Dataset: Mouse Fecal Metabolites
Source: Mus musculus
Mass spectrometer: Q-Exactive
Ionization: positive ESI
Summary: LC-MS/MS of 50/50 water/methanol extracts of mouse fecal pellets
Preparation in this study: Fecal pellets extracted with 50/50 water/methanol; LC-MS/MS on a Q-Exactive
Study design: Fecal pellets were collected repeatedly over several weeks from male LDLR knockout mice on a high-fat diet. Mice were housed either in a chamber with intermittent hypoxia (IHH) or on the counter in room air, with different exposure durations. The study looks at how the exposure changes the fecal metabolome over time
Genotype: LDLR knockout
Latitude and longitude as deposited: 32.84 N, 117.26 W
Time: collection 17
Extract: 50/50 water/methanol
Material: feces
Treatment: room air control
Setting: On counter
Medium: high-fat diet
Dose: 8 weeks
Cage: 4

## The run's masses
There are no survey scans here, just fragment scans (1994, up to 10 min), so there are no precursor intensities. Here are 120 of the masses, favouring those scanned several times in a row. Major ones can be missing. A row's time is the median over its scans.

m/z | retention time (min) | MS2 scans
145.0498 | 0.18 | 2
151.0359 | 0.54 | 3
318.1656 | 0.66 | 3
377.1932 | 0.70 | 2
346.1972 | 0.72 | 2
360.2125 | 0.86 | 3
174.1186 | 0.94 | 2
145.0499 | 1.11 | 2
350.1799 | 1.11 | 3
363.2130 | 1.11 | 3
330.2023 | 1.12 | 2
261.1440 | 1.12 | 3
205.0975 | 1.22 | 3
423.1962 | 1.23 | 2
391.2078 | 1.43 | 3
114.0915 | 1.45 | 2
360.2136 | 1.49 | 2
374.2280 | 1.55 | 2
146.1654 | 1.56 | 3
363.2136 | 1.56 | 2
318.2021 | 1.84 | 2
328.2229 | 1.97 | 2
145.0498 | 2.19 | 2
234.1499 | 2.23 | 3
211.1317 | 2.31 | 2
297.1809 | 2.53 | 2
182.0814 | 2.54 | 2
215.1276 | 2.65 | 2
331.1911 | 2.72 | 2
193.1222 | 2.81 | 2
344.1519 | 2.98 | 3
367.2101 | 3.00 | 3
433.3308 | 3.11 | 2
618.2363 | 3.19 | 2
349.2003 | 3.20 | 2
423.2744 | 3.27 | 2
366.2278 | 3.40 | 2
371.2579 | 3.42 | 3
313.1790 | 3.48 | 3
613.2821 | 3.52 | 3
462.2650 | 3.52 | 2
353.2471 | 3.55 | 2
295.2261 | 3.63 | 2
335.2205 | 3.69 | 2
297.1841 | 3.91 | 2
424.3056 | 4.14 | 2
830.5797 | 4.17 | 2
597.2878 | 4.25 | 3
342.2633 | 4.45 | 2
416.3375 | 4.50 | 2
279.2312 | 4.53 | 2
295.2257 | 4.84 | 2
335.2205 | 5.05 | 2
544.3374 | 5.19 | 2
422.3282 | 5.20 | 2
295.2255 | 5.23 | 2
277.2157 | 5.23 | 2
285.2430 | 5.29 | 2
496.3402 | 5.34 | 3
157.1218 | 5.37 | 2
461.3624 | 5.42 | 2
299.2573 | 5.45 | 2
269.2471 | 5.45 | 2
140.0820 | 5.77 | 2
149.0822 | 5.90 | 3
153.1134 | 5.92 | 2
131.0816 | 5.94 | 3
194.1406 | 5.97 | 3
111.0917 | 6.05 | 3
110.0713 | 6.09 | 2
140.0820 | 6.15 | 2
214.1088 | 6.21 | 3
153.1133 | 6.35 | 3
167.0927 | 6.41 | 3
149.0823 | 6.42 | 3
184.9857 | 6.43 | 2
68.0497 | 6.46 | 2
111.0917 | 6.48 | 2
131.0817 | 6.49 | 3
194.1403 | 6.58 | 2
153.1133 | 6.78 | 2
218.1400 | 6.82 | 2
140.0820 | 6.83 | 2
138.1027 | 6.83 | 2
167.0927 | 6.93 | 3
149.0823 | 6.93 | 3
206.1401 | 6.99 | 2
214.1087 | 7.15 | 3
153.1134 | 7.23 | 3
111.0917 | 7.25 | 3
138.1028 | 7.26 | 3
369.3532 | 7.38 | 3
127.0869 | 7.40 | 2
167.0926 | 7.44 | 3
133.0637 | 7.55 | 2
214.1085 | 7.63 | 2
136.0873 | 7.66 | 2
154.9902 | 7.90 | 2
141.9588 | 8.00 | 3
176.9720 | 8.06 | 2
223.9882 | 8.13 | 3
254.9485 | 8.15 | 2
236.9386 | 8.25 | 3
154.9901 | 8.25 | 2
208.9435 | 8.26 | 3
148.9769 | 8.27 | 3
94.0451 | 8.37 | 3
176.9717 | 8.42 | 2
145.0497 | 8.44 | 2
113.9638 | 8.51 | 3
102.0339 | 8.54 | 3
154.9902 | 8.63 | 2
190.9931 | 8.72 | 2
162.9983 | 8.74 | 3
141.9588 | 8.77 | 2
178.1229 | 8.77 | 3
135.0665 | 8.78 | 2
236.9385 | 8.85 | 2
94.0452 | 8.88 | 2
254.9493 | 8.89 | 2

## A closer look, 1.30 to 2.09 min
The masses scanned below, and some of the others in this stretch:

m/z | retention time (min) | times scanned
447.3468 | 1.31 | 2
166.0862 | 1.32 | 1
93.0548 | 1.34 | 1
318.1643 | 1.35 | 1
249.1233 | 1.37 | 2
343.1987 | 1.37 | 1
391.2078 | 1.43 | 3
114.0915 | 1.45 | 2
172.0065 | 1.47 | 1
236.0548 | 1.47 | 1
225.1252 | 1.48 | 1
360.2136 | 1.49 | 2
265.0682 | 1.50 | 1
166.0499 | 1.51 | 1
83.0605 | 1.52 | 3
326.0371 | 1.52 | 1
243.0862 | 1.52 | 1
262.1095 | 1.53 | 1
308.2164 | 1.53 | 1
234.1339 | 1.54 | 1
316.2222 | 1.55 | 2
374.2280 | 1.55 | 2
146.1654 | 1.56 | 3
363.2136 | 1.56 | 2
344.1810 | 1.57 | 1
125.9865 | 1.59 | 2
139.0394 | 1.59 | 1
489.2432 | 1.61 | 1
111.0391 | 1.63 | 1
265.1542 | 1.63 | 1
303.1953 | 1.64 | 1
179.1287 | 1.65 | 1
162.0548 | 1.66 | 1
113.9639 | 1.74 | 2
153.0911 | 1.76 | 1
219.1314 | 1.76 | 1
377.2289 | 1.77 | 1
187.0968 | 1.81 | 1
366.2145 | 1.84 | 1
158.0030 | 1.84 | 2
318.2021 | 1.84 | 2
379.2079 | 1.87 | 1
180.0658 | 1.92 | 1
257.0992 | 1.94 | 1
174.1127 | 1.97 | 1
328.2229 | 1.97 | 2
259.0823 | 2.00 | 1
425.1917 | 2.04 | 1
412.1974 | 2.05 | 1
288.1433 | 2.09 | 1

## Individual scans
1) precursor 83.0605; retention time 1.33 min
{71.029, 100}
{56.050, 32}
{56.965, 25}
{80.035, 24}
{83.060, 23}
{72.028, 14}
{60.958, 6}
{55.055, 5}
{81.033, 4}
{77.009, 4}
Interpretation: Tentative composition C4H7N2+. The call may need more than this one scan. Some main peaks are unassigned, so the spectrum may be mixed.

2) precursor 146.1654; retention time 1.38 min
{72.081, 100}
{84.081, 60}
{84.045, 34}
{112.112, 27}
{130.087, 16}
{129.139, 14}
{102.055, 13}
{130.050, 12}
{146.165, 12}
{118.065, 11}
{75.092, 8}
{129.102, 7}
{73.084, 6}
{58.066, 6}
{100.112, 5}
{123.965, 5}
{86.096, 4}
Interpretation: Best structure, with high confidence: spermidine, NCCCCNCCCN (C7H19N3, [M+H]+). Some main peaks are unassigned, so the spectrum may be mixed.

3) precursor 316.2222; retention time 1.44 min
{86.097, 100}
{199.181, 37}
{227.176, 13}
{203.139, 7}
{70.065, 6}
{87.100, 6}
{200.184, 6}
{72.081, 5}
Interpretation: Likely formula C15H29N3O4 ([M+H]+, ion C15H30N3O4+). A better scan would help confirm this.
Peak assignments:
70.065 C4H8N+
72.081 C4H10N+
86.097 C5H12N+
199.181 C11H23N2O+
203.139 C9H19N2O3+
227.176 C12H23N2O2+ (C3H7NO2 lost)

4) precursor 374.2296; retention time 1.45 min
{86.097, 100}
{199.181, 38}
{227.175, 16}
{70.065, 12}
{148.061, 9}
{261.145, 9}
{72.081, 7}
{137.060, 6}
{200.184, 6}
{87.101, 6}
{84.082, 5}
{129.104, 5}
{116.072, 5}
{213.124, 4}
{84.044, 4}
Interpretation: Tentatively Ile-Ile-Glu, CCC(C)C(N)C(=O)NC(C(=O)NC(CCC(=O)O)C(=O)O)C(C)CC or a related isomer (C17H31N3O6, [M+H]+).
Peak assignments:
70.065 C4H8N+
72.081 C4H10N+
84.044 C4H6NO+
84.082 C5H10N+
86.097 C5H12N+
137.060 C8H9O2+
148.061 C5H10NO4+
199.181 C11H23N2O+
213.124 C10H17N2O3+
227.175 C12H23N2O2+
261.145 C11H21N2O5+
Structure candidates for C17H31N3O6 [M+H]+, most likely first:
Ile-Ile-Glu, CCC(C)C(N)C(=O)NC(C(=O)NC(CCC(=O)O)C(=O)O)C(C)CC, p=0.16
Leu-Leu-Glu, CC(C)CC(N)C(=O)NC(CC(C)C)C(=O)NC(CCC(=O)O)C(=O)O, p=0.10
Ile-Leu-Glu, CCC(C)C(N)C(=O)NC(CC(C)C)C(=O)NC(CCC(=O)O)C(=O)O, p=0.07
Leu-Ile-Glu, CCC(C)C(NC(=O)C(N)CC(C)C)C(=O)NC(CCC(=O)O)C(=O)O, p=0.05
none of these, p=0.62

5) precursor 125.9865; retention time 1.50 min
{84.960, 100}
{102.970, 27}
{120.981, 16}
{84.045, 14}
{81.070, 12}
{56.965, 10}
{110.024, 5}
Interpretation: Reads as calcium adduct ion (CaC3H4NO2+).

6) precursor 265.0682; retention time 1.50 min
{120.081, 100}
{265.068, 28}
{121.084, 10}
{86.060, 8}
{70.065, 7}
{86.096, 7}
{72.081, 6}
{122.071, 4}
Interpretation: Small ions: 86.096 C5H12N+, 86.060 C4H8NO+, 72.081 C4H10N+, 70.065 C4H8N+.

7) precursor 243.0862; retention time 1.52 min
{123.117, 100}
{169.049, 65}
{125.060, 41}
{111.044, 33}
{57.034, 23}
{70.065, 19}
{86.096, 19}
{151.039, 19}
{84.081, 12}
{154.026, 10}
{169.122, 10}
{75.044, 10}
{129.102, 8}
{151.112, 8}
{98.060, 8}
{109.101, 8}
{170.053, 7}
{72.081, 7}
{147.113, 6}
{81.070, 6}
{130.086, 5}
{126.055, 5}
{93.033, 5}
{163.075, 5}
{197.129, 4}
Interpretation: Tentative composition C12H11N4O2+. The call may need more than this one scan.

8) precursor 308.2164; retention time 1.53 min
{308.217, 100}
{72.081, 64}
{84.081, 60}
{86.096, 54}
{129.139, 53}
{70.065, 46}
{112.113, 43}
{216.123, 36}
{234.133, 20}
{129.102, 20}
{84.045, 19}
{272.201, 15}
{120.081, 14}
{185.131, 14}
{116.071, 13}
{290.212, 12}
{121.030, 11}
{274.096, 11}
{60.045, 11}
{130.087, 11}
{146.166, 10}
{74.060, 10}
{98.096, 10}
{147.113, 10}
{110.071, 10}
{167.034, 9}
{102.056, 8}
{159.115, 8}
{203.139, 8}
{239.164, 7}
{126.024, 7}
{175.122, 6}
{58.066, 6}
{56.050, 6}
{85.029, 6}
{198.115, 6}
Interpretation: Tentative composition C13H30N3O5+.
Peak assignments:
56.050 C3H6N+
58.066 C3H8N+
60.045 C2H6NO+
70.065 C4H8N+
72.081 C4H10N+
74.060 C3H8NO+
84.045 C4H6NO+
84.081 C5H10N+
85.029 C4H5O2+
86.096 C5H12N+
98.096 C6H12N+
102.056 C4H8NO2+
110.071 C5H8N3+
116.071 C5H10NO2+
120.081 C8H10N+
129.102 C6H13N2O+
129.139 C7H17N2+
130.087 C6H12NO2+
146.166 C7H20N3+
147.113 C6H15N2O2+
167.034 C8H7O4+
175.122 C11H15N2+
203.139 C9H19N2O3+
216.123 C10H18NO4+
234.133 C10H20NO5+ (C3H10N2 lost)
239.164 C12H21N3O2+•
308.217 precursor
Structure candidates for C13H29N3O5 [M+H]+, most likely first:
NCCCNCCCCNCC(=O)C(O)C(O)C(O)CO (in silico), p=0.12
none of these, p=0.88

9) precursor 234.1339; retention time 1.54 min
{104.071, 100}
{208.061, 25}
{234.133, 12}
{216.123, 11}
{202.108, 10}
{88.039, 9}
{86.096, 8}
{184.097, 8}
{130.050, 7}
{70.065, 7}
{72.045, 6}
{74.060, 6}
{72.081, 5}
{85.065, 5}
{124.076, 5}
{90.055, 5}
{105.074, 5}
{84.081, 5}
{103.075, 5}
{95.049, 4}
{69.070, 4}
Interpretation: Tentatively Methyl pantothenate, COC(=O)CCNC(=O)C(O)C(C)(C)CO (C10H19NO5, [M+H]+). Class: Carboxylic acids and derivatives.
Peak assignments:
69.070 C5H9+
70.065 C4H8N+
72.045 C3H6NO+
72.081 C4H10N+
74.060 C3H8NO+
84.081 C5H10N+
85.065 C5H9O+
86.096 C5H12N+
88.039 C3H6NO2+
90.055 C3H8NO2+
95.049 C6H7O+
103.075 C5H11O2+
104.071 C4H10NO2+
124.076 C7H10NO+
130.050 C5H8NO3+
184.097 C9H14NO3+
202.108 C9H16NO4+ (CH4O lost)
216.123 C10H18NO4+ (H2O lost)
234.133 precursor
Structure candidates for C10H19NO5 [M+H]+, most likely first:
Methyl pantothenate, COC(=O)CCNC(=O)C(O)C(C)(C)CO, p=0.62
none of these, p=0.38

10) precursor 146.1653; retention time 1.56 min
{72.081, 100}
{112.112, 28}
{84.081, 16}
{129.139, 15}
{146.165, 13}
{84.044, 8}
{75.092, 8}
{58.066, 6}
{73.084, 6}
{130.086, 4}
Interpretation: spermidine, C7H19N3, [M+H]+, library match (level 2). SMILES NCCCCNCCCN.
Peak assignments:
58.066 C3H8N+ (C4H12N2 lost)
72.081 C4H10N+ (piece *CCCCN)
75.092 C3H11N2+ (C4H9N lost)
129.139 C7H17N2+ (NH3 lost)
146.165 precursor

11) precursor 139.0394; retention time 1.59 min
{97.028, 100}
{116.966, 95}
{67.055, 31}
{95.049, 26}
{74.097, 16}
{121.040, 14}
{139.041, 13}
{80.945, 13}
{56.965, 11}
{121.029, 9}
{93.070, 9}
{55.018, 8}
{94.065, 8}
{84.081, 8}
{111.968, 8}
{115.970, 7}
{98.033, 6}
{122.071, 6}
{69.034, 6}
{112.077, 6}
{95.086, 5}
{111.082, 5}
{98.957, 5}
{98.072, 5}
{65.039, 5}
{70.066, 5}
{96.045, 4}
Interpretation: Composition C7H7O3+; not identified further.
Peak assignments:
55.018 C3H3O+ (C4H4O2 lost)
65.039 C5H5+ (C2H2O3 lost)
67.055 C5H7+ (C2O3 lost)
69.034 C4H5O+ (C3H2O2 lost)
95.049 C6H7O+ (CO2 lost)
97.028 C5H5O2+ (C2H2O lost)
121.029 C7H5O2+ (H2O lost)
139.041 precursor

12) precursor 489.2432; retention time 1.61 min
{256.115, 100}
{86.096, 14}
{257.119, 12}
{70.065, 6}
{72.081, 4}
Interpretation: Elutes with scan 9, and the two masses fit one molecule, C10H19NO5, as [M+H]+ there and [2M+Na]+ here. From this scan alone: Formula candidates: C22H37N2O10+ 0.11. Small ions: 86.096 C5H12N+, 70.065 C4H8N+.

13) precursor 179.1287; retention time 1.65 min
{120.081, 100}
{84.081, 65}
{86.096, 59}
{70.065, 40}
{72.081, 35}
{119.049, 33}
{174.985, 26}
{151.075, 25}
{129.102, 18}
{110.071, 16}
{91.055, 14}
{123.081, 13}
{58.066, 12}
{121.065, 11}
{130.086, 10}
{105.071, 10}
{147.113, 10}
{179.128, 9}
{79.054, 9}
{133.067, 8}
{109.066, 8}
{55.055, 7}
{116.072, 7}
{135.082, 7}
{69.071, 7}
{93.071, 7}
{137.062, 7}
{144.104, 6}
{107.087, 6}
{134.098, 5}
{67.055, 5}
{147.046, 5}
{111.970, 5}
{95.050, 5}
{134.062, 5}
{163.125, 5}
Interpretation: Tentative composition C9H15N4+. The call may need more than this one scan.
Peak assignments:
55.055 C4H7+
58.066 C3H8N+
67.055 C5H7+
69.071 C5H9+
70.065 C4H8N+
72.081 C4H10N+
79.054 C6H7+
84.081 C5H10N+ (C4H5N3 lost)
86.096 C5H12N+ (C4H3N3 lost)
91.055 C7H7+ (C2H8N4 lost)
93.071 C7H9+ (C2H6N4 lost)
110.071 C5H8N3+ (C4H7N lost)
120.081 C8H10N+ (CH5N3 lost)
179.128 precursor

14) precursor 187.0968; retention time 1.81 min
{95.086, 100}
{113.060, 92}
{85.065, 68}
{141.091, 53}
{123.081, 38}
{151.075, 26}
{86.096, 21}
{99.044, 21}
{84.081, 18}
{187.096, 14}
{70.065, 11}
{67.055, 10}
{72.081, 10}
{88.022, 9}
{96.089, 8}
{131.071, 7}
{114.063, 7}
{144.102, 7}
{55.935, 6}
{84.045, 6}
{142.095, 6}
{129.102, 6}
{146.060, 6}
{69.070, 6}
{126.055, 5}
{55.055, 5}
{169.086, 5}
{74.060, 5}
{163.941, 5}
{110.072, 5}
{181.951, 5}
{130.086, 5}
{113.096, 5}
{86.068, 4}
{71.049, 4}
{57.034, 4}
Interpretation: C9H15O4+ fits the precursor's mass; [M+H]+ of C9H14O4. Structure not assigned.
Peak assignments:
55.055 C4H7+
57.034 C3H5O+
67.055 C5H7+
69.070 C5H9+
71.049 C4H7O+
85.065 C5H9O+
95.086 C7H11+ (C2H4O4 lost)
99.044 C5H7O2+ (C4H8O2 lost)
113.060 C6H9O2+ (C3H6O2 lost)
113.096 C7H13O+ (C2H2O3 lost)
123.081 C8H11O+ (CH2O2 + H2O lost)
131.071 C6H11O3+ (C3H4O lost)
141.091 C8H13O2+ (CH2O2 lost)
151.075 C9H11O2+ (2 H2O lost)
169.086 C9H13O3+ (H2O lost)
187.096 precursor

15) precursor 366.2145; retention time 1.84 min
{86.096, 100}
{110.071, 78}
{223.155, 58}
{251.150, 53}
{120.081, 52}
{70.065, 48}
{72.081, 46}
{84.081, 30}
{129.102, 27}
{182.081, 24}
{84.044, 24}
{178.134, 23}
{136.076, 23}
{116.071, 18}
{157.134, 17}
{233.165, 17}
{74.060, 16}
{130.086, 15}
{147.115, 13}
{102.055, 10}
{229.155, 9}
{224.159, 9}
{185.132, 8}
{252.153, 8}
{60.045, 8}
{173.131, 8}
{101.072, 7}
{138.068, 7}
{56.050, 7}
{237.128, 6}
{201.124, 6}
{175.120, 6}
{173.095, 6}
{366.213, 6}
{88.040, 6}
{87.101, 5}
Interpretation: Tentatively CC(C)CC(N)C(=O)NC(Cc1cnc[nH]1)C(=O)N1CCCC1C(=O)O or a related isomer (C17H27N5O4, [M+H]+).
Peak assignments:
56.050 C3H6N+
60.045 C2H6NO+
70.065 C4H8N+
72.081 C4H10N+
74.060 C3H8NO+
84.044 C4H6NO+
84.081 C5H10N+
86.096 C5H12N+
88.040 C3H6NO2+
101.072 C4H9N2O+
102.055 C4H8NO2+
110.071 C5H8N3+
116.071 C5H10NO2+
120.081 C8H10N+
129.102 C6H13N2O+
130.086 C6H12NO2+
136.076 C8H10NO+
157.134 C8H17N2O+
175.120 C6H15N4O2+
178.134 C10H16N3+
182.081 C9H12NO3+
185.132 C14H17+
201.124 C9H17N2O3+
223.155 C11H19N4O+
229.155 C11H21N2O3+
233.165 C14H21N2O+
251.150 C12H19N4O2+
366.213 precursor

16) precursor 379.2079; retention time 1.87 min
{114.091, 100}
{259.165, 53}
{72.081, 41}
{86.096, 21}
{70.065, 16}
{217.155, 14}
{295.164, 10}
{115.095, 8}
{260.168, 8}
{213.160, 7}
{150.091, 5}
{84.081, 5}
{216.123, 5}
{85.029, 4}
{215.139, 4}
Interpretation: Likely formula C16H30N2O8 ([M+H]+, ion C16H31N2O8+).
Peak assignments:
70.065 C4H8N+
72.081 C4H10N+
84.081 C5H10N+
85.029 C4H5O2+
86.096 C5H12N+
114.091 C6H12NO+
150.091 C9H12NO+
213.160 C11H21N2O2+
215.139 C10H19N2O3+
216.123 C10H18NO4+
217.155 C10H21N2O3+
259.165 C12H23N2O4+
295.164 C15H23N2O4+

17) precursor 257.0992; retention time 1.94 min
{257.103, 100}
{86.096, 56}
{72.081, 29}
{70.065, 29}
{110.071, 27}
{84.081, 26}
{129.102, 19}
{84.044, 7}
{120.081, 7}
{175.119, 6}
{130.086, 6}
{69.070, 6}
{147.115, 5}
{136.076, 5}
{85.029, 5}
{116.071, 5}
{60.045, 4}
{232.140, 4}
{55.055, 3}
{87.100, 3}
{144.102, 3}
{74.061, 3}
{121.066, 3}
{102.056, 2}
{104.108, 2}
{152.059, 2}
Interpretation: Small ions: 120.081 C8H10N+, 116.071 C5H10NO2+, 86.096 C5H12N+, 85.029 C4H5O2+, 84.081 C5H10N+, 84.044 C4H6NO+, 72.081 C4H10N+, 70.065 C4H8N+, 69.070 C5H9+, 60.045 C2H6NO+, 55.055 C4H7+. Commonly read as 86.096 (leucine or isoleucine immonium), 84.081 (lysine or pipecolate immonium), 70.065 (proline immonium), though other structures fit.

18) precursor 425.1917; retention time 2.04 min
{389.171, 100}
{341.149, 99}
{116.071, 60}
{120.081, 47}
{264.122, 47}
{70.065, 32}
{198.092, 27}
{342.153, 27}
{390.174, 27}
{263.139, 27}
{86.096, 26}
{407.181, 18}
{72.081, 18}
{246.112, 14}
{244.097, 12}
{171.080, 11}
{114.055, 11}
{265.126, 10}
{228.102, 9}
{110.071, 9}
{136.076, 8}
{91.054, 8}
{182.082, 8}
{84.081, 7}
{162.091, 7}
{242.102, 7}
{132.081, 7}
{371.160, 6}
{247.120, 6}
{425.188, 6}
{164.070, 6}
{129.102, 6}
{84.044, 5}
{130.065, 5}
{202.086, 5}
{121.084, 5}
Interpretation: Likely formula C20H28N2O8 ([M+H]+, ion C20H29N2O8+).
Peak assignments:
70.065 C4H8N+
72.081 C4H10N+
84.044 C4H6NO+
84.081 C5H10N+
86.096 C5H12N+
91.054 C7H7+
114.055 C5H8NO2+
116.071 C5H10NO2+
120.081 C8H10N+
129.102 C6H13N2O+
130.065 C9H8N+
132.081 C9H10N+
136.076 C8H10NO+
162.091 C10H12NO+
164.070 C9H10NO2+
171.080 C12H11O+
182.082 C9H12NO3+
198.092 C13H12NO+
202.086 C12H12NO2+
228.102 C14H14NO2+
242.102 C11H16NO5+
244.097 C14H14NO3+
246.112 C14H16NO3+
263.139 C14H19N2O3+
264.122 C14H18NO4+
341.149 C19H21N2O4+
371.160 C20H23N2O5+ (3 H2O lost)
389.171 C20H25N2O6+ (2 H2O lost)
407.181 C20H27N2O7+ (H2O lost)
425.188 precursor
Structure candidates for C20H28N2O8 [M+H]+, most likely first:
O=C(CNC(Cc1ccccc1)C(=O)N1CCCC1C(=O)O)C(O)C(O)C(O)CO (in silico), p=0.13
O=C(O)C1CCCN1C(=O)C(Cc1ccccc1)NCC1(O)OC(CO)C(O)C1O (in silico), p=0.04
none of these, p=0.83

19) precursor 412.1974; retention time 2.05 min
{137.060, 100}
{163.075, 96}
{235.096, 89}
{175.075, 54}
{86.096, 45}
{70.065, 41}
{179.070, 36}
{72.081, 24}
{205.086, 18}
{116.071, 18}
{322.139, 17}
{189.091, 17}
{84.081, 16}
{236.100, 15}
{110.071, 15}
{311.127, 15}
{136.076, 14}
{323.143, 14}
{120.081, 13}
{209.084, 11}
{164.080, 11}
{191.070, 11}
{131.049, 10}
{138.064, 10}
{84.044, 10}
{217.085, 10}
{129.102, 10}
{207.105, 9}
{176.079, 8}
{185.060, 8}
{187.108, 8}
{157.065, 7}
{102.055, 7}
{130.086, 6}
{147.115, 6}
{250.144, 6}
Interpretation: Composition C20H30NO8+; not identified further.
Peak assignments:
131.049 C9H7O+
137.060 C8H9O2+
157.065 C11H9O+
163.075 C10H11O2+
175.075 C11H11O2+
179.070 C10H11O3+
185.060 C12H9O2+
189.091 C12H13O2+
191.070 C11H11O3+
205.086 C12H13O3+
209.084 C14H11NO+•
217.085 C13H13O3+
235.096 C13H15O4+
250.144 C14H20NO3+
311.127 C19H19O4+
322.139 C17H22O6+•

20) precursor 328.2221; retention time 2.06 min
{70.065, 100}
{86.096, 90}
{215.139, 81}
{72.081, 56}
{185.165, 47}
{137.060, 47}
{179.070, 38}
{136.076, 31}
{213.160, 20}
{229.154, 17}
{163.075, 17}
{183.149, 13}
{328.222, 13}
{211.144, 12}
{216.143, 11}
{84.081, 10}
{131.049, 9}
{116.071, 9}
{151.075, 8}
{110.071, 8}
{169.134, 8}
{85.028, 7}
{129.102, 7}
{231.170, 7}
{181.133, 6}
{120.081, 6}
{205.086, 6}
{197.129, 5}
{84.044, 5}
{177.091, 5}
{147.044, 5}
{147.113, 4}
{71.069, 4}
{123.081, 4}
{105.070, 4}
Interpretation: Likely formula C16H29N3O4 ([M+H]+, ion C16H30N3O4+). Class: Carboxylic acids and derivatives.
Peak assignments:
70.065 C4H8N+
72.081 C4H10N+
84.044 C4H6NO+
84.081 C5H10N+
85.028 C4H5O2+
86.096 C5H12N+
105.070 C8H9+
110.071 C5H8N3+
116.071 C5H10NO2+
120.081 C8H10N+
123.081 C8H11O+
129.102 C6H13N2O+
131.049 C9H7O+
136.076 C8H10NO+
137.060 C8H9O2+
147.044 C9H7O2+
147.113 C6H15N2O2+
151.075 C9H11O2+
163.075 C10H11O2+
169.134 C9H17N2O+
177.091 C11H13O2+
179.070 C10H11O3+
181.133 C10H17N2O+
183.149 C10H19N2O+
185.165 C10H21N2O+
197.129 C10H17N2O2+
211.144 C11H19N2O2+
213.160 C11H21N2O2+
215.139 C10H19N2O3+
229.154 C11H21N2O3+ (C5H9NO lost)
231.170 C11H23N2O3+ (C5H7NO lost)
328.222 precursor
Structure candidates for C16H29N3O4 [M+H]+, most likely first:
Ile-Val-Pro, CCC(C)C(N)C(=O)NC(C(=O)N1CCCC1C(=O)O)C(C)C, p=0.08
Leu-Val-Pro, CC(C)CC(N)C(=O)NC(C(=O)N1CCCC1C(=O)O)C(C)C, p=0.05
none of these, p=0.87

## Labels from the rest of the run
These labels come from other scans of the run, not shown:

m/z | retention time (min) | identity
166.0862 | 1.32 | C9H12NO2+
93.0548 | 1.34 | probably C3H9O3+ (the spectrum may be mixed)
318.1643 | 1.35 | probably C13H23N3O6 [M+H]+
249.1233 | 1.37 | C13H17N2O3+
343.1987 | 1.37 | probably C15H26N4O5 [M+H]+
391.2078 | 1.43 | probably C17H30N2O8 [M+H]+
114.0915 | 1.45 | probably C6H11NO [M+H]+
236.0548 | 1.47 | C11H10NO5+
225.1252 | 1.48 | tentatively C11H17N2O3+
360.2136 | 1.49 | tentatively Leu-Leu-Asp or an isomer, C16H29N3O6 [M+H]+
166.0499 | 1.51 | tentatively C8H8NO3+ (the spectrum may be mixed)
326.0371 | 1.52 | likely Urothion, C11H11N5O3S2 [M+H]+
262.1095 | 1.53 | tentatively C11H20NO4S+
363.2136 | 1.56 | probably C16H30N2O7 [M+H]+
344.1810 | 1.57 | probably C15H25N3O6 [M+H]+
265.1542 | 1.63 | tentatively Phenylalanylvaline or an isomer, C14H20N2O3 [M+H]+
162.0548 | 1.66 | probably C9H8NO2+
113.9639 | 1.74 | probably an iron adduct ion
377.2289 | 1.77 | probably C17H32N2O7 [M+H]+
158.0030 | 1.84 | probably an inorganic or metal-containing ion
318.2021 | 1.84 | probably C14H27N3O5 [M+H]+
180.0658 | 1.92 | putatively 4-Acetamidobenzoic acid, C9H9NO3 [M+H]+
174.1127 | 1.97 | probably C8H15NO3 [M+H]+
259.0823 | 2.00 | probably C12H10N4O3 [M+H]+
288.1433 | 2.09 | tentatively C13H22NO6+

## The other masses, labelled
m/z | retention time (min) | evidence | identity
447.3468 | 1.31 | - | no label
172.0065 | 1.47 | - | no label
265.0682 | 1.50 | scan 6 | no label
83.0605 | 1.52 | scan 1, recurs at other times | tentatively C4H7N2+ (the spectrum may be mixed) (perhaps background, or a peak's tail)
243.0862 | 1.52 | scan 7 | tentatively C12H11N4O2+
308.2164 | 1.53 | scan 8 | tentatively C13H30N3O5+
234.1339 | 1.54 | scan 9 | tentatively Methyl pantothenate, C10H19NO5 [M+H]+
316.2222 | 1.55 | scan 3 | probably C15H29N3O4 [M+H]+
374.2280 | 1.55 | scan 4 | tentatively Ile-Ile-Glu or an isomer, C17H31N3O6 [M+H]+
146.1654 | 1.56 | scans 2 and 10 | likely spermidine, C7H19N3 [M+H]+ (the spectrum may be mixed)
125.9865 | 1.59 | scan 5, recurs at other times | probably a calcium adduct ion (perhaps background, or a peak's tail)
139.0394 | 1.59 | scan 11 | C7H7O3+
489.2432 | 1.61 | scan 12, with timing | probably [2M+Na]+ of the molecule that gives 234.1339 (tentatively Methyl pantothenate)
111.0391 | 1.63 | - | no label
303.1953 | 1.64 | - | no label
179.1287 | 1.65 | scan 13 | tentatively C9H15N4+
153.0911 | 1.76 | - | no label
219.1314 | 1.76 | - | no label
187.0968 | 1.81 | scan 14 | probably C9H14O4 [M+H]+
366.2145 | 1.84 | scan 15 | tentatively CC(C)CC(N)C(=O)NC(Cc1cnc[nH]1)C(=O)N1CCCC1C(=O)O or an isomer, C17H27N5O4 [M+H]+
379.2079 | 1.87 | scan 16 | probably C16H30N2O8 [M+H]+
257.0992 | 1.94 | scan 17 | no label
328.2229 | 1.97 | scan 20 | probably C16H29N3O4 [M+H]+
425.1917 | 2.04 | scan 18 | probably C20H28N2O8 [M+H]+
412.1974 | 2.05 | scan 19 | C20H30NO8+

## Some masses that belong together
- At 1.54 min, 2 masses probably come from one molecule, tentatively Methyl pantothenate (C10H19NO5): 234.1339 [M+H]+ and 489.2432 [2M+Na]+.